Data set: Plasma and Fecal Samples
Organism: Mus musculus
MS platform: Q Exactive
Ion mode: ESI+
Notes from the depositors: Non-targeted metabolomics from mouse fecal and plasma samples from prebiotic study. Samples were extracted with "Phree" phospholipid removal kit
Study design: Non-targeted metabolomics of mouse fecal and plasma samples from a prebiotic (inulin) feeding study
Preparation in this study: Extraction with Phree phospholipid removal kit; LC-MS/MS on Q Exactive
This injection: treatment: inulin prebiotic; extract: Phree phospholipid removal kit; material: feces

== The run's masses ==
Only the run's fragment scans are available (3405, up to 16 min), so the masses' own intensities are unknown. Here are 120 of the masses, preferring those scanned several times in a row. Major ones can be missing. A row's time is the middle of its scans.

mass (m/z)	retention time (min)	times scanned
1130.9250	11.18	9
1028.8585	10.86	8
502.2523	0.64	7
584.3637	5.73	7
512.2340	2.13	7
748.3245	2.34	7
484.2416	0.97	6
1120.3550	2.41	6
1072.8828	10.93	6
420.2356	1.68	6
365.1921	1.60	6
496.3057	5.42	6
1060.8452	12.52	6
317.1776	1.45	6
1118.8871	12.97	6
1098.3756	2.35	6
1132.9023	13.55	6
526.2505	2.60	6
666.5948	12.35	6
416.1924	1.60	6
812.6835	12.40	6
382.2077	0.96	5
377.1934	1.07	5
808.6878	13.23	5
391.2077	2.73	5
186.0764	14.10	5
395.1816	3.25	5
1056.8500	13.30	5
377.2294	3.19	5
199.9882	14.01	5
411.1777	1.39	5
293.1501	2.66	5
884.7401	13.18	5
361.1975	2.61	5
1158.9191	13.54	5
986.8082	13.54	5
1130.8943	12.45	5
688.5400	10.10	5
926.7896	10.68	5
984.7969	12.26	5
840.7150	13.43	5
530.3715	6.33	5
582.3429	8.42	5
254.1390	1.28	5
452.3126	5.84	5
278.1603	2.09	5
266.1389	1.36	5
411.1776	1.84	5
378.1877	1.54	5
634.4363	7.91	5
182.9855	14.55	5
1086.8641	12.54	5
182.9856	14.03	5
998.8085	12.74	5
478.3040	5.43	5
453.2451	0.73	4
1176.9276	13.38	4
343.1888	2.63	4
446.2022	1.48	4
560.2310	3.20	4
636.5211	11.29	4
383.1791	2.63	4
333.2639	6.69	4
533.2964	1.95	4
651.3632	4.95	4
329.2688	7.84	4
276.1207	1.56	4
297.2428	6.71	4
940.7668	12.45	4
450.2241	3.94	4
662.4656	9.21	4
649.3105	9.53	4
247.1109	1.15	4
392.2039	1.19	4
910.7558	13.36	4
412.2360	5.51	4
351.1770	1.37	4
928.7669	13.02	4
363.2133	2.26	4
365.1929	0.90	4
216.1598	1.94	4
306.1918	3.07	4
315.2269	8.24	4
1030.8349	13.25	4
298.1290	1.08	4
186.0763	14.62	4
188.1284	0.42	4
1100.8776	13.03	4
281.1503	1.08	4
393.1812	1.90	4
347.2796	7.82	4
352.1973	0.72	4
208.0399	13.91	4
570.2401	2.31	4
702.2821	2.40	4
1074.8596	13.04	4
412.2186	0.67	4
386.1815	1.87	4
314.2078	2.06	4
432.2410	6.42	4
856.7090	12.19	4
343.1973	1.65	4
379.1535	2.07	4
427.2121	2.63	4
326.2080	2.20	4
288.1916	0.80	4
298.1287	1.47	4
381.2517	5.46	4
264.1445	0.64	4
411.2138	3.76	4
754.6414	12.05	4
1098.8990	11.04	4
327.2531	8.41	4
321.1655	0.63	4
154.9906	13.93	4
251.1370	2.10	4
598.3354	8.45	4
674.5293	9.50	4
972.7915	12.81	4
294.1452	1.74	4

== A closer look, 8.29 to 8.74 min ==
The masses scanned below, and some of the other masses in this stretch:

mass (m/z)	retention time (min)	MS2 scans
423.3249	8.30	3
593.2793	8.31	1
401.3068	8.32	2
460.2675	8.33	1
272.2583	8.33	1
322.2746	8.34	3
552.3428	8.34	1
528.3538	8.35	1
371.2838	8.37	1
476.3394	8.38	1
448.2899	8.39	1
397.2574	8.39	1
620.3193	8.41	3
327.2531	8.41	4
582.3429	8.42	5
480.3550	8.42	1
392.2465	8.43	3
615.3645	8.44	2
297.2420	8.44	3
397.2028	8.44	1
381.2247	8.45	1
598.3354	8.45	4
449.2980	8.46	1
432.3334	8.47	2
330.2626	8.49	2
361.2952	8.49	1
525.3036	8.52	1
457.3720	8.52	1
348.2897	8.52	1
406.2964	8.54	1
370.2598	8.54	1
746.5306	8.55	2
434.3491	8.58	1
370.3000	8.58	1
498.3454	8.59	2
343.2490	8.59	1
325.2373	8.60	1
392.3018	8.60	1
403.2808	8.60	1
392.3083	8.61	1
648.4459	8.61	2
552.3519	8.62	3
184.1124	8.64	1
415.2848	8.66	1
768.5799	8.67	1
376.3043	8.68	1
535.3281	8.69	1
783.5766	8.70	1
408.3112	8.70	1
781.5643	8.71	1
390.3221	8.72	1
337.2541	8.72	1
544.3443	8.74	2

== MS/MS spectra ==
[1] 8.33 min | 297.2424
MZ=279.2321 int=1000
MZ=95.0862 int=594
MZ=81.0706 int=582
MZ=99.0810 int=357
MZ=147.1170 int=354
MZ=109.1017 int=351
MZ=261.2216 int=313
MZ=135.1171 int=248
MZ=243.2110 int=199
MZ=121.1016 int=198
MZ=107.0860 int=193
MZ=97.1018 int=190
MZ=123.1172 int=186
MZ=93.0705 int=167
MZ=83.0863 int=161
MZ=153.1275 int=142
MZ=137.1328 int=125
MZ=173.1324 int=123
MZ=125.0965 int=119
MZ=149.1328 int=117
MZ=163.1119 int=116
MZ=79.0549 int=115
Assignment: The ion is C18H33O3+. Estimated probability 1.00.
Fragment ions:
279.2321 C18H31O2+ (H2O lost)
261.2216 C18H29O+ (2 H2O lost)
243.2110 C18H27+ (3 H2O lost)
163.1119 C11H15O+
153.1275 C10H17O+
149.1328 C11H17+
147.1170 C11H15+
137.1328 C10H17+
135.1171 C10H15+
125.0965 C8H13O+
123.1172 C9H15+
121.1016 C9H13+
109.1017 C8H13+
107.0860 C8H11+
99.0810 C6H11O+
97.1018 C7H13+
95.0862 C7H11+
93.0705 C7H9+
83.0863 C6H11+
81.0706 C6H9+
79.0549 C6H7+

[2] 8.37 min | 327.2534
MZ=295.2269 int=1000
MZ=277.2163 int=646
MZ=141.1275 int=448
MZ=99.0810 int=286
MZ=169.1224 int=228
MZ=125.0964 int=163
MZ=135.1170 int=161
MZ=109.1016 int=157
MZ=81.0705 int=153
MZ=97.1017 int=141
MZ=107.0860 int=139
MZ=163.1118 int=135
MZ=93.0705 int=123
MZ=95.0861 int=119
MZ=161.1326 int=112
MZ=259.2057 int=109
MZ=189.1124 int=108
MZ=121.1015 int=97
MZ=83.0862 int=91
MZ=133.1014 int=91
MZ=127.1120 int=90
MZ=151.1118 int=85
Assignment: Ion C19H35O4+, likely [M+H]+ of C19H34O4; structure open. Estimated probability 0.99. Class: Fatty Acyls.
Ranked candidates for C19H34O4 [M+H]+:
CCCCCC(=O)CCCC(=O)CCCCCCCC(=O)OC (in silico) 0.09
methyl 9,12-dioxooctadecanoate, CCCCCCC(=O)CCC(=O)CCCCCCCC(=O)OC 0.07
not listed 0.84
Fragment ions:
295.2269 C18H31O3+ (CH4O lost)
277.2163 C18H29O2+
259.2057 C18H27O+
189.1124 C9H17O4+
169.1224 C10H17O2+
163.1118 C11H15O+
161.1326 C12H17+
151.1118 C10H15O+
141.1275 C9H17O+
135.1170 C10H15+
133.1014 C10H13+
127.1120 C8H15O+
125.0964 C8H13O+
121.1015 C9H13+
109.1016 C8H13+
107.0860 C8H11+
99.0810 C6H11O+
97.1017 C7H13+
95.0861 C7H11+
93.0705 C7H9+
83.0862 C6H11+
81.0705 C6H9+

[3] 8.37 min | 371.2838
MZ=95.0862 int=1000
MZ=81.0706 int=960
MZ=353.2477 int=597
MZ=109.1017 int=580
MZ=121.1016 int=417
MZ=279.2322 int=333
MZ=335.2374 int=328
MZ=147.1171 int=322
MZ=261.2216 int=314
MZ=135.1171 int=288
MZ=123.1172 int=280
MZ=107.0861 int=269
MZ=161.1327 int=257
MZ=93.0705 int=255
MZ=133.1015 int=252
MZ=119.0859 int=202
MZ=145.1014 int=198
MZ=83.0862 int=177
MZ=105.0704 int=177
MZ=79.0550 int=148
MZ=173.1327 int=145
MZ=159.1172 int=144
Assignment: By mass alone: 161.1327 C12H17+, 159.1172 C12H15+, 147.1171 C11H15+, 145.1014 C11H13+, 135.1171 C10H15+, 133.1015 C10H13+, 123.1172 C9H15+, 121.1016 C9H13+, 119.0859 C9H11+, 109.1017 C8H13+, 107.0861 C8H11+, 105.0704 C8H9+, 95.0862 C7H11+, 93.0705 C7H9+, 83.0862 C6H11+, 81.0706 C6H9+, 79.0550 C6H7+. No confident formula. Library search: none.

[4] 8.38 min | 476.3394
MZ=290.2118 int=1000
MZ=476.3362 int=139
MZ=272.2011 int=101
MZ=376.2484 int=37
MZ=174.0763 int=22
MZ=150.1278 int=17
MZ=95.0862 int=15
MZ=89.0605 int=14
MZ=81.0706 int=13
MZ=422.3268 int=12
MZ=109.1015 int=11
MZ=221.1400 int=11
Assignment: Formula candidates: C28H46NO5+ 0.45. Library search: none.

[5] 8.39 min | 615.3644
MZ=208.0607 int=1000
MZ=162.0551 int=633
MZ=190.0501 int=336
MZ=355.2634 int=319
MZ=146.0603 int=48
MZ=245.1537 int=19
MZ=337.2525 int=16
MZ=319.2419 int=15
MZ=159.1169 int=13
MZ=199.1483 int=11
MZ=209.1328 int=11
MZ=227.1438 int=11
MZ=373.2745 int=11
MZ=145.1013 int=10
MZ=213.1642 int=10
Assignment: Ion formula probably C34H51N2O8+. Estimated probability 0.65. Class: Steroids and steroid derivatives.
Fragment ions:
355.2634 C24H35O2+
208.0607 C10H10NO4+
190.0501 C10H8NO3+
162.0551 C9H8NO2+
146.0603 C9H8NO+

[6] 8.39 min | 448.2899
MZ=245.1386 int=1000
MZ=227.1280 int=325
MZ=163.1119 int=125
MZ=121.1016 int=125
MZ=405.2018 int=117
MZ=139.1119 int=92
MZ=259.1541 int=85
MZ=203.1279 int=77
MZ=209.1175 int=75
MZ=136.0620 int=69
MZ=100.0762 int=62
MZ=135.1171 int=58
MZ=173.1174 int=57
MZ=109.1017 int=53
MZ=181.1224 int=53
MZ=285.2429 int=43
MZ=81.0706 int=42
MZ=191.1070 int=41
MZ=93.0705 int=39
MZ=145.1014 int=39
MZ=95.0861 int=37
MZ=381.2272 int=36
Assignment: Formula candidates: C22H42NO8+ 0.64. Assuming C22H42NO8+: peaks explained: 285.2429 C17H33O3+, 259.1541 C13H23O5+, 245.1386 C12H21O5+, 227.1280 C12H19O4+, 209.1175 C12H17O3+, 203.1279 C10H19O4+, 191.1070 C12H15O2+, 181.1224 C11H17O2+, 173.1174 C9H17O3+, 163.1119 C11H15O+, 139.1119 C9H15O+, 135.1171 C10H15+, 121.1016 C9H13+, 109.1017 C8H13+, 81.0706 C6H9+. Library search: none.

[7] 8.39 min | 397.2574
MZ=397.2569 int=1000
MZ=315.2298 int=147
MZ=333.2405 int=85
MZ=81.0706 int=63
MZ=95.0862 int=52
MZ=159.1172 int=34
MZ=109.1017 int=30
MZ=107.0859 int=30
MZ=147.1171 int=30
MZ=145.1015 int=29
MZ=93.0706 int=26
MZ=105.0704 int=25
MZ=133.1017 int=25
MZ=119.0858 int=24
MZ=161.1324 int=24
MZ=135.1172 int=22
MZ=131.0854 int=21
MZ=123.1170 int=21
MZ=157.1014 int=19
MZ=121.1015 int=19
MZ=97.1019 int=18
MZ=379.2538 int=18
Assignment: By mass alone: 161.1324 C12H17+, 159.1172 C12H15+, 157.1014 C12H13+, 147.1171 C11H15+, 145.1015 C11H13+, 135.1172 C10H15+, 133.1017 C10H13+, 131.0854 C10H11+, 123.1170 C9H15+, 121.1015 C9H13+, 119.0858 C9H11+, 109.1017 C8H13+, 107.0859 C8H11+, 105.0704 C8H9+, 97.1019 C7H13+, 95.0862 C7H11+, 93.0706 C7H9+, 81.0706 C6H9+. No confident formula. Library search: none.

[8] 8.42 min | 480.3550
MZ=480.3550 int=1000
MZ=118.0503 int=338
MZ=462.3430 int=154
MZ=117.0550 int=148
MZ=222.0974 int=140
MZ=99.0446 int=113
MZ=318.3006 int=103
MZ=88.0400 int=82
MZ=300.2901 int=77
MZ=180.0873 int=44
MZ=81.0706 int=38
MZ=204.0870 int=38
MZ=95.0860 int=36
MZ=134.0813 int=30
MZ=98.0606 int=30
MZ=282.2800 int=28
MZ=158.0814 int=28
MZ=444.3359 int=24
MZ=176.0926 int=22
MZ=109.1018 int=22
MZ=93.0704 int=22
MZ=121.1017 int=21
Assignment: Ion formula probably C24H50NO8+. Estimated probability 0.50.
Fragment ions:
480.3550 C24H50NO8+ precursor
462.3430 C24H48NO7+ (H2O lost)
318.3006 C18H40NO3+
300.2901 C18H38NO2+
282.2800 C18H36NO+
222.0974 C8H16NO6+
204.0870 C8H14NO5+
180.0873 C6H14NO5+
176.0926 C7H14NO4+
158.0814 C7H12NO3+
134.0813 C5H12NO3+
121.1017 C9H13+
118.0503 C4H8NO3+
117.0550 C5H9O3+
109.1018 C8H13+
99.0446 C5H7O2+
98.0606 C5H8NO+
95.0860 C7H11+
93.0704 C7H9+
88.0400 C3H6NO2+
81.0706 C6H9+

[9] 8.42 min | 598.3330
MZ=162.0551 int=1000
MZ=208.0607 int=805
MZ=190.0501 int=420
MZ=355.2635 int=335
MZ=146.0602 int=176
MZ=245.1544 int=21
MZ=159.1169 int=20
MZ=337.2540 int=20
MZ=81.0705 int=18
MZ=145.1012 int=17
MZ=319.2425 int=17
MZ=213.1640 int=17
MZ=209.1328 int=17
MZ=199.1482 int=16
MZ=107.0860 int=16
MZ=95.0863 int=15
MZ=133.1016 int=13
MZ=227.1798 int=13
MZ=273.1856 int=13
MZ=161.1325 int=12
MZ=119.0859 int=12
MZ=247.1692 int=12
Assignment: Formula candidates: C27H53NO11P+ 0.11. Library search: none.

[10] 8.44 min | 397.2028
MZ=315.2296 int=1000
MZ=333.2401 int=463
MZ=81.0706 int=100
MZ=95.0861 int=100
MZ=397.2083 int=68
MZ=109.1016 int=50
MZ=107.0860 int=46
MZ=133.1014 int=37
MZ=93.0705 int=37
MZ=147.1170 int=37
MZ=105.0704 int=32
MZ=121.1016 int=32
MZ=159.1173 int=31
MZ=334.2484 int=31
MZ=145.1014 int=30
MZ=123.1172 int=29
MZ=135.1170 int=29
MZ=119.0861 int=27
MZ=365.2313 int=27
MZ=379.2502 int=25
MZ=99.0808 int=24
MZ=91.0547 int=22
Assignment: By mass alone: 95.0861 C7H11+, 81.0706 C6H9+. No confident formula. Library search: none.

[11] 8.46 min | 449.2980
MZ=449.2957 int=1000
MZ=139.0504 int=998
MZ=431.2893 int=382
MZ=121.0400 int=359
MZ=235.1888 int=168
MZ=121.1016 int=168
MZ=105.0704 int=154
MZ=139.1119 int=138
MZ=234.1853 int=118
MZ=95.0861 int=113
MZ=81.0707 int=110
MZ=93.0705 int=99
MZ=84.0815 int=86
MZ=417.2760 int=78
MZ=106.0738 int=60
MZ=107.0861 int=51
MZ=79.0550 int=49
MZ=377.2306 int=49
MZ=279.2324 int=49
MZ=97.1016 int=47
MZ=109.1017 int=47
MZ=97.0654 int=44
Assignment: Mass differences fit H2O to 431.2893. By mass alone: 139.0504 C6H7N2O2+, 121.1016 C9H13+, 107.0861 C8H11+, 105.0704 C8H9+, 95.0861 C7H11+, 93.0705 C7H9+, 84.0815 C5H10N+, 81.0707 C6H9+. No confident formula. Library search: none.

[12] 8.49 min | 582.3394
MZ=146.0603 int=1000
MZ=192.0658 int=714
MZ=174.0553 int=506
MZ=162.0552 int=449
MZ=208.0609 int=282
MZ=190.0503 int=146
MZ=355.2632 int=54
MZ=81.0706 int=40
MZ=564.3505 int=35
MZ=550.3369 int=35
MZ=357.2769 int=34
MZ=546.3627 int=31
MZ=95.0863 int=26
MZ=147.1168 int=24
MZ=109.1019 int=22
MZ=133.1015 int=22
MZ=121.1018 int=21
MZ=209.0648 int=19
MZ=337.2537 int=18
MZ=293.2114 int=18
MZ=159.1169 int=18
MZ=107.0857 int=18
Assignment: Ion formula probably C34H48NO7+. Estimated probability 0.51.
Fragment ions:
355.2632 C24H35O2+
208.0609 C10H10NO4+
192.0658 C10H10NO3+
190.0503 C10H8NO3+
174.0553 C10H8NO2+
162.0552 C9H8NO2+
146.0603 C9H8NO+

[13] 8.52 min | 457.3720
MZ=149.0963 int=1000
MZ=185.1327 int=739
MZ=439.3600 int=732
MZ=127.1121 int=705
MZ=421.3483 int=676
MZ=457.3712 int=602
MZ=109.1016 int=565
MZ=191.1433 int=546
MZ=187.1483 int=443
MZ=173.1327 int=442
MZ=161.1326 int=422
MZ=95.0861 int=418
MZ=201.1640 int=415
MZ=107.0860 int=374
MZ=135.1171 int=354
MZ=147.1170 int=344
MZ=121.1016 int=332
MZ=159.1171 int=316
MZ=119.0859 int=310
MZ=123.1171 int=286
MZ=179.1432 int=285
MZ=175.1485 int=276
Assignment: By mass alone: 173.1327 C13H17+, 161.1326 C12H17+, 159.1171 C12H15+, 147.1170 C11H15+, 135.1171 C10H15+, 127.1121 C8H15O+, 123.1171 C9H15+, 121.1016 C9H13+, 119.0859 C9H11+, 109.1016 C8H13+, 107.0860 C8H11+, 95.0861 C7H11+. Formula candidates: C27H53O3S+ 0.41. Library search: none.

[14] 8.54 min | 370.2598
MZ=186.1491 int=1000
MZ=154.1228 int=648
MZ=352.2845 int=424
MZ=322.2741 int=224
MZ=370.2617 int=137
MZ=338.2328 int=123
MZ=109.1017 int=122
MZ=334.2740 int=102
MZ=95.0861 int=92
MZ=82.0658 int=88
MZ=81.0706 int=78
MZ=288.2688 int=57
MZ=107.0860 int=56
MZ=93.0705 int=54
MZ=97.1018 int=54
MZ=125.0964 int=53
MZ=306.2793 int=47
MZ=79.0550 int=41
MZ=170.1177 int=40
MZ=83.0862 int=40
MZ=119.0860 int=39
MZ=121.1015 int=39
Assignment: Ion C20H36NO5+, likely [M+H]+ of C20H35NO5; structure open. Estimated probability 0.89.
Fragment ions:
370.2617 C20H36NO5+ precursor
338.2328 C19H32NO4+ (CH4O lost)
186.1491 C10H20NO2+
154.1228 C9H16NO+
125.0964 C8H13O+
109.1017 C8H13+
107.0860 C8H11+
97.1018 C7H13+
95.0861 C7H11+
93.0705 C7H9+
82.0658 C5H8N+
81.0706 C6H9+
79.0550 C6H7+

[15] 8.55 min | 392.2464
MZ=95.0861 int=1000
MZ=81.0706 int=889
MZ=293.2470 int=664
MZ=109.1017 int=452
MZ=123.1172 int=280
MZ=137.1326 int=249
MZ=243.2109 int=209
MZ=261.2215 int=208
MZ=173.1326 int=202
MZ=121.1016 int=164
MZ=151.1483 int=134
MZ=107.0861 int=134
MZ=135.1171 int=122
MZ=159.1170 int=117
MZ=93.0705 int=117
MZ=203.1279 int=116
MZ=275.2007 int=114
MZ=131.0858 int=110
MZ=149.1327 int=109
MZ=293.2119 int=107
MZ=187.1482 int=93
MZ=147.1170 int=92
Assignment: Ion C19H38NO5S+, likely [M+NH4]+ of C19H34O5S; structure open. Estimated probability 0.75.
Fragment ions:
293.2470 C19H33O2+
293.2119 C18H29O3+
275.2007 C18H27O2+
261.2215 C18H29O+
243.2109 C18H27+
203.1279 C10H19O4+
187.1482 C14H19+
173.1326 C13H17+
159.1170 C12H15+
151.1483 C11H19+
149.1327 C11H17+
147.1170 C11H15+
137.1326 C10H17+
135.1171 C10H15+
131.0858 C10H11+
123.1172 C9H15+
121.1016 C9H13+
109.1017 C8H13+
107.0861 C8H11+
95.0861 C7H11+
93.0705 C7H9+
81.0706 C6H9+

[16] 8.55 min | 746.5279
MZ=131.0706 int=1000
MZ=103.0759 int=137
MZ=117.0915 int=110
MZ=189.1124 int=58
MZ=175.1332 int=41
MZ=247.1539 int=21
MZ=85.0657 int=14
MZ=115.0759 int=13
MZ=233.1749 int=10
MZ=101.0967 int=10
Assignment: Ion C36H76NO14+, likely [M+NH4]+ of C36H72O14; structure open. Estimated probability 0.74.
Ranked candidates for C36H72O14 [M+NH4]+:
CC(O)COC(C)COC(C)COC(C)COC(C)COC(C)COC(C)COC(C)COC(C)COC(C)COC(C)COC(C)C(=O)O (in silico) 0.10
CC(O)COC(C)COC(C)COC(C)COC(C)COC(C)COC(C)COC(C)COC(C)COC(C)COC(C)COCCC(=O)O 0.05
not listed 0.85
Fragment ions:
189.1124 C9H17O4+
175.1332 C9H19O3+
131.0706 C6H11O3+
117.0915 C6H13O2+
103.0759 C5H11O2+

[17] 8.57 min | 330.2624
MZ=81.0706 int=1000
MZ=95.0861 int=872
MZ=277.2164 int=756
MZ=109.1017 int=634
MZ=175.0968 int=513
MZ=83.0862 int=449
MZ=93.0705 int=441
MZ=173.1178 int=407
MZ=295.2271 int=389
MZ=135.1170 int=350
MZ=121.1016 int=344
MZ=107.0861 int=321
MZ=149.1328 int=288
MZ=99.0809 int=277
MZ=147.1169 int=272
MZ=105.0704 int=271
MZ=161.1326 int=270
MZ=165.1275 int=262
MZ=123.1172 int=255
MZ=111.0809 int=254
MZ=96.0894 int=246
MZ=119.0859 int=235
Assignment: Ion C18H36NO4+, likely [M+NH4]+ of C18H32O4; structure open. A better scan would help confirm this. Estimated probability 0.85.
Fragment ions:
295.2271 C18H31O3+ (H2O + NH3 lost)
277.2164 C18H29O2+ (2 H2O + NH3 lost)
175.0968 C8H15O4+
173.1178 C9H17O3+
165.1275 C11H17O+
161.1326 C12H17+
149.1328 C11H17+
147.1169 C11H15+
135.1170 C10H15+
123.1172 C9H15+
121.1016 C9H13+
119.0859 C9H11+
111.0809 C7H11O+
109.1017 C8H13+
107.0861 C8H11+
105.0704 C8H9+
99.0809 C6H11O+
95.0861 C7H11+
93.0705 C7H9+
83.0862 C6H11+
81.0706 C6H9+

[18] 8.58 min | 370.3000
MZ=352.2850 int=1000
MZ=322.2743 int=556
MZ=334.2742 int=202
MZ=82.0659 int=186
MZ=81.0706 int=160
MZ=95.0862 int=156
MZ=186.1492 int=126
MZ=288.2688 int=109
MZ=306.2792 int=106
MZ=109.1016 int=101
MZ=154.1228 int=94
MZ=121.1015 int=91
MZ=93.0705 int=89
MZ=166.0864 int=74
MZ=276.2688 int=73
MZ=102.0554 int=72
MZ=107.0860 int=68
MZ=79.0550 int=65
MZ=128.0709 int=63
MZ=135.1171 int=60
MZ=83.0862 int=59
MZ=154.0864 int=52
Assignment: By mass alone: 135.1171 C10H15+, 128.0709 C6H10NO2+, 121.1015 C9H13+, 109.1016 C8H13+, 107.0860 C8H11+, 102.0554 C4H8NO2+, 95.0862 C7H11+, 93.0705 C7H9+, 83.0862 C6H11+, 82.0659 C5H8N+, 81.0706 C6H9+, 79.0550 C6H7+. No confident formula. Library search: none.

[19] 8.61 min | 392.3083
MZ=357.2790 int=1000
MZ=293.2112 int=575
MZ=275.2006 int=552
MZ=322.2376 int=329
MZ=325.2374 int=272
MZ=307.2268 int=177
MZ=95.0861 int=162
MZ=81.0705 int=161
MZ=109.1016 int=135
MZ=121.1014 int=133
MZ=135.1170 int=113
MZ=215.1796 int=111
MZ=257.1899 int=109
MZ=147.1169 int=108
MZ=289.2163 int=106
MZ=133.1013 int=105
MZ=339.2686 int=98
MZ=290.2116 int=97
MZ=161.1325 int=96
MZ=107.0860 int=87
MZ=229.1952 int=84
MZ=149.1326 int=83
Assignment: By mass alone: 161.1325 C12H17+, 149.1326 C11H17+, 147.1169 C11H15+, 135.1170 C10H15+, 133.1013 C10H13+, 121.1014 C9H13+, 109.1016 C8H13+, 107.0860 C8H11+, 95.0861 C7H11+, 81.0705 C6H9+. No confident formula. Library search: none.

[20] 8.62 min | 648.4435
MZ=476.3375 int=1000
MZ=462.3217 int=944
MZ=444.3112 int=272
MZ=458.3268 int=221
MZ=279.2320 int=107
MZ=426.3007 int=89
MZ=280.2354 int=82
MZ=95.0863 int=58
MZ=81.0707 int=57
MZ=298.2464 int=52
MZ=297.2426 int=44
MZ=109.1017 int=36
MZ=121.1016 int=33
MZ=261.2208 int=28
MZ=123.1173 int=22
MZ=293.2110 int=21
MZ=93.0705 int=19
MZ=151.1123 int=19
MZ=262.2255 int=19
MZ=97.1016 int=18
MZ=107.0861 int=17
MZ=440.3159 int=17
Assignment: By mass alone: 95.0863 C7H11+, 81.0707 C6H9+. No confident formula. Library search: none.

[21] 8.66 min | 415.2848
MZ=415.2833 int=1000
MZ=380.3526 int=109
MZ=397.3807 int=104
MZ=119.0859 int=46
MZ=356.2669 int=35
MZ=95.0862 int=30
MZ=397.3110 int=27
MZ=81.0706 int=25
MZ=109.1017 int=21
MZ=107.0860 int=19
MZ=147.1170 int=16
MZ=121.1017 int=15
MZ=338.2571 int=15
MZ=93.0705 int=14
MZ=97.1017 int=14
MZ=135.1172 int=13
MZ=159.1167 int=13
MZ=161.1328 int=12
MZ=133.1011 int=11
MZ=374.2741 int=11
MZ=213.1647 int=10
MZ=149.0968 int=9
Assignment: By mass alone: 161.1328 C12H17+, 159.1167 C12H15+, 149.0968 C10H13O+, 147.1170 C11H15+, 135.1172 C10H15+, 133.1011 C10H13+, 121.1017 C9H13+, 119.0859 C9H11+, 109.1017 C8H13+, 107.0860 C8H11+, 97.1017 C7H13+, 95.0862 C7H11+, 93.0705 C7H9+, 81.0706 C6H9+. No confident formula. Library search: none.

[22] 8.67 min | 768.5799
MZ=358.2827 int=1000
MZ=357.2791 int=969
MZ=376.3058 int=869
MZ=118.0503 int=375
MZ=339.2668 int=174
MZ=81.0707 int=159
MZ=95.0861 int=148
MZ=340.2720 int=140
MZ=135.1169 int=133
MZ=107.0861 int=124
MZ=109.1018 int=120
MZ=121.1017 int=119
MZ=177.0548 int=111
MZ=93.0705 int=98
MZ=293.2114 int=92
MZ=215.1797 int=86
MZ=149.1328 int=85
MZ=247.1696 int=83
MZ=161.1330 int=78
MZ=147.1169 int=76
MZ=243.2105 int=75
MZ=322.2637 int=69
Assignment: By mass alone: 161.1330 C12H17+, 149.1328 C11H17+, 147.1169 C11H15+, 135.1169 C10H15+, 121.1017 C9H13+, 118.0503 C4H8NO3+, 109.1018 C8H13+, 107.0861 C8H11+, 95.0861 C7H11+, 93.0705 C7H9+, 81.0707 C6H9+. No confident formula. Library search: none.

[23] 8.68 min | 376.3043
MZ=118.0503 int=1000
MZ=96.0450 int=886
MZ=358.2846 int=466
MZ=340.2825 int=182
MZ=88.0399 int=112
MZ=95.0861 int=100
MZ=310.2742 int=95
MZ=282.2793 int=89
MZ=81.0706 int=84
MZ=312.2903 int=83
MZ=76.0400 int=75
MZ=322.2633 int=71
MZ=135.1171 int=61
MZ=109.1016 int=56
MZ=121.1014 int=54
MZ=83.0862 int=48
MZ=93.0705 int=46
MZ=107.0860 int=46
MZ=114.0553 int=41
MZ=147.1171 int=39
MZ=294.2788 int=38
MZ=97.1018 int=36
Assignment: Ion formula probably C20H42NO5+. A better scan would help confirm this. Estimated probability 0.70.
Ranked candidates for C20H41NO5 [M+H]+:
CCCCCCCCCCCCCCC(O)C(O)C(CO)NCC(=O)O (in silico) 0.12
not listed 0.88
Fragment ions:
312.2903 C19H38NO2+ (CH2O2 + H2O lost)
310.2742 C19H36NO2+
282.2793 C18H36NO+ (C2H6O4 lost)
135.1171 C10H15+
121.1014 C9H13+
118.0503 C4H8NO3+
114.0553 C5H8NO2+
109.1016 C8H13+
107.0860 C8H11+
96.0450 C5H6NO+
95.0861 C7H11+
93.0705 C7H9+
88.0399 C3H6NO2+
83.0862 C6H11+
81.0706 C6H9+
76.0400 C2H6NO2+

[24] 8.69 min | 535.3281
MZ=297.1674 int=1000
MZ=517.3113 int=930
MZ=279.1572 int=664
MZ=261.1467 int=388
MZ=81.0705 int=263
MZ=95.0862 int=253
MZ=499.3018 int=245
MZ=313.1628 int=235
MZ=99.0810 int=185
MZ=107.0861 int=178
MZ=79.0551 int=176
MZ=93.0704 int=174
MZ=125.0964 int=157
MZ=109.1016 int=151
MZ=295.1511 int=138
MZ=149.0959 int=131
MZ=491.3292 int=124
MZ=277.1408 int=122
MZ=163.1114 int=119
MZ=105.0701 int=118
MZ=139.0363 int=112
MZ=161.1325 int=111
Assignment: By mass alone: 161.1325 C12H17+, 125.0964 C8H13O+, 109.1016 C8H13+, 107.0861 C8H11+, 105.0701 C8H9+, 99.0810 C6H11O+, 95.0862 C7H11+, 93.0704 C7H9+, 81.0705 C6H9+, 79.0551 C6H7+. No confident formula. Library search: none.

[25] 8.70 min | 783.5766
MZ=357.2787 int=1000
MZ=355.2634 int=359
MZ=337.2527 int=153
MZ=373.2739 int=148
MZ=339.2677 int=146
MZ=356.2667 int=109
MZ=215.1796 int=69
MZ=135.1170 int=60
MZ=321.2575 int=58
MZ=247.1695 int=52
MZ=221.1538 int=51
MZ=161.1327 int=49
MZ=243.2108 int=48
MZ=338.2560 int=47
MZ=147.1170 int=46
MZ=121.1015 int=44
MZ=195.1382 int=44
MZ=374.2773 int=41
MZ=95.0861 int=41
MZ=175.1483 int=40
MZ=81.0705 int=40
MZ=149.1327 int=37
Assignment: Ion formula probably C48H79O8+. Estimated probability 0.58.
Ranked candidates for C48H78O8 [M+H]+:
CC(CCC(=O)O)C1CCC2C3C(O)CC4CC(OC(=O)CCC(C)C5CCC6C7C(O)CC8CC(O)CCC8(C)C7CC(O)C56C)CCC4(C)C3CCC12C 0.08
CC(CCC(=O)OC1CCC2(C)C(C1)CC(O)C1C2CC(O)C2(C)C(C(C)CCC(=O)O)CCC12)C1CCC2C3CCC4CC(O)CCC4(C)C3CC(O)C12C 0.03
not listed 0.89
Fragment ions:
373.2739 C24H37O3+
357.2787 C24H37O2+
355.2634 C24H35O2+
339.2677 C24H35O+
337.2527 C24H33O+
321.2575 C24H33+
247.1695 C16H23O2+
243.2108 C18H27+
221.1538 C14H21O2+
215.1796 C16H23+
195.1382 C12H19O2+
161.1327 C12H17+
147.1170 C11H15+
135.1170 C10H15+
121.1015 C9H13+
95.0861 C7H11+

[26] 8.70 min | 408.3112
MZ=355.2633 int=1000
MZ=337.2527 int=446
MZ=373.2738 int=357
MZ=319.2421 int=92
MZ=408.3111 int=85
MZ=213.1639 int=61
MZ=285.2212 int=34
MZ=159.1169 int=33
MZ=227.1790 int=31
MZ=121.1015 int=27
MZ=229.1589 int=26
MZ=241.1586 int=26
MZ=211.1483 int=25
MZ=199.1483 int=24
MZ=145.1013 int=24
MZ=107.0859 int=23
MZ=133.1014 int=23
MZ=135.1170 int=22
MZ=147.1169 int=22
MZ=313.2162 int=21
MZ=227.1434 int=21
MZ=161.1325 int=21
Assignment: Ion C24H42NO4+, likely [M+NH4]+ of C24H38O4; structure open. Estimated probability 0.94. Class: Steroids and steroid derivatives.
Ranked candidates for C24H38O4 [M+NH4]+:
12alpha-hydroxy-3-oxo-5beta-cholan-24-oate, CC(CCC(=O)O)C1CCC2C3CCC4CC(=O)CCC4(C)C3CC(O)C12C 0.28
7alpha-hydroxy-3-oxo-5beta-cholan-24-oate, CC(CCC(=O)O)C1CCC2C3C(O)CC4CC(=O)CCC4(C)C3CCC12C 0.21
CC(CCC(=O)O)C1CCC2C3CC(=O)C4CC(O)CCC4(C)C3CCC12C 0.03
not listed 0.48
Fragment ions:
408.3111 C24H42NO4+ precursor
373.2738 C24H37O3+ (H2O + NH3 lost)
355.2633 C24H35O2+ (2 H2O + NH3 lost)
337.2527 C24H33O+
319.2421 C24H31+
213.1639 C16H21+

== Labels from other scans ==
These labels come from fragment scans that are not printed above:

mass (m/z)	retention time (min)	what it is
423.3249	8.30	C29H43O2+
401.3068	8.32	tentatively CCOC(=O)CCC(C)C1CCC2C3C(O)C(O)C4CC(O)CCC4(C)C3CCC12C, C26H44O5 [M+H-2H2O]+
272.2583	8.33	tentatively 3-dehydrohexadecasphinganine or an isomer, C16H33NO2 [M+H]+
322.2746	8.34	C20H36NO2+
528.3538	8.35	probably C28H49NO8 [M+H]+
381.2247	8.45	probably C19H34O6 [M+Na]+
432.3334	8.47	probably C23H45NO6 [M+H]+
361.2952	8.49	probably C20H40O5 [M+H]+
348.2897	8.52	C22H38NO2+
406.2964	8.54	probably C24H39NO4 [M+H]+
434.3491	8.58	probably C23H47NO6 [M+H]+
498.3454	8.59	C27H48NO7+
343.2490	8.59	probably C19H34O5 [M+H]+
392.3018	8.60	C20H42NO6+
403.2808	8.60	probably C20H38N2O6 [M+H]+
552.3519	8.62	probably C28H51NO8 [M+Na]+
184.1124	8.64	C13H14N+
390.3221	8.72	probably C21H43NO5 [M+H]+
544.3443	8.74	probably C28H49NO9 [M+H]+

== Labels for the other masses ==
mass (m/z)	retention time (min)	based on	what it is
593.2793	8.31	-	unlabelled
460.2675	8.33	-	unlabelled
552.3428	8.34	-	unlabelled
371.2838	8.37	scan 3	unlabelled
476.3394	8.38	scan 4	unlabelled
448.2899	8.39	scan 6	unlabelled
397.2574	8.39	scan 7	unlabelled
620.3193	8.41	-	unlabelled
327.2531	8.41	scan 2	probably C19H34O4 [M+H]+
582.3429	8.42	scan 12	tentatively C34H48NO7+
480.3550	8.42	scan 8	tentatively C24H50NO8+
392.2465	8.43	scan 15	probably C19H34O5S [M+NH4]+
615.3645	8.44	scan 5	tentatively C34H51N2O8+
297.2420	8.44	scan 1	C18H33O3+
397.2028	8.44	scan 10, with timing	probably [M+Na]+ of the molecule that gives 392.2465 (C19H34O5S)
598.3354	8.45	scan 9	unlabelled
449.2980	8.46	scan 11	unlabelled
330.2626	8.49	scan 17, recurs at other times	probably C18H32O4 [M+NH4]+ (perhaps background, or a peak's tail)
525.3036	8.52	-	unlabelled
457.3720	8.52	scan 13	unlabelled
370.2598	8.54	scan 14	probably C20H35NO5 [M+H]+
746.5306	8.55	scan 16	probably C36H72O14 [M+NH4]+
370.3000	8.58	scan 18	unlabelled
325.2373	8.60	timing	probably [M+H-H2O]+ of the molecule that gives 343.2490 (C19H34O5)
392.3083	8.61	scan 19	unlabelled
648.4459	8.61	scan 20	unlabelled
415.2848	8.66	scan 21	unlabelled
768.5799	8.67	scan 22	unlabelled
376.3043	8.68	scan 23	tentatively C20H42NO5+
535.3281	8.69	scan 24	unlabelled
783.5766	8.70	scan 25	tentatively C48H79O8+
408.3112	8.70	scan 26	probably C24H38O4 [M+NH4]+
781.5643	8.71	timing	probably [2M+H]+ of the molecule that gives 408.3112 (C24H38O4)
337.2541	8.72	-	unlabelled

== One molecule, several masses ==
- At 8.43 min, 2 masses probably come from one molecule, C19H34O5S: 392.2465 [M+NH4]+ and 397.2028 [M+Na]+.
- At 8.59 min, 2 masses probably come from one molecule, C19H34O5: 343.2490 [M+H]+ and 325.2373 [M+H-H2O]+.
- At 8.70 min, 2 masses probably come from one molecule, C24H38O4: 408.3112 [M+NH4]+ and 781.5643 [2M+H]+.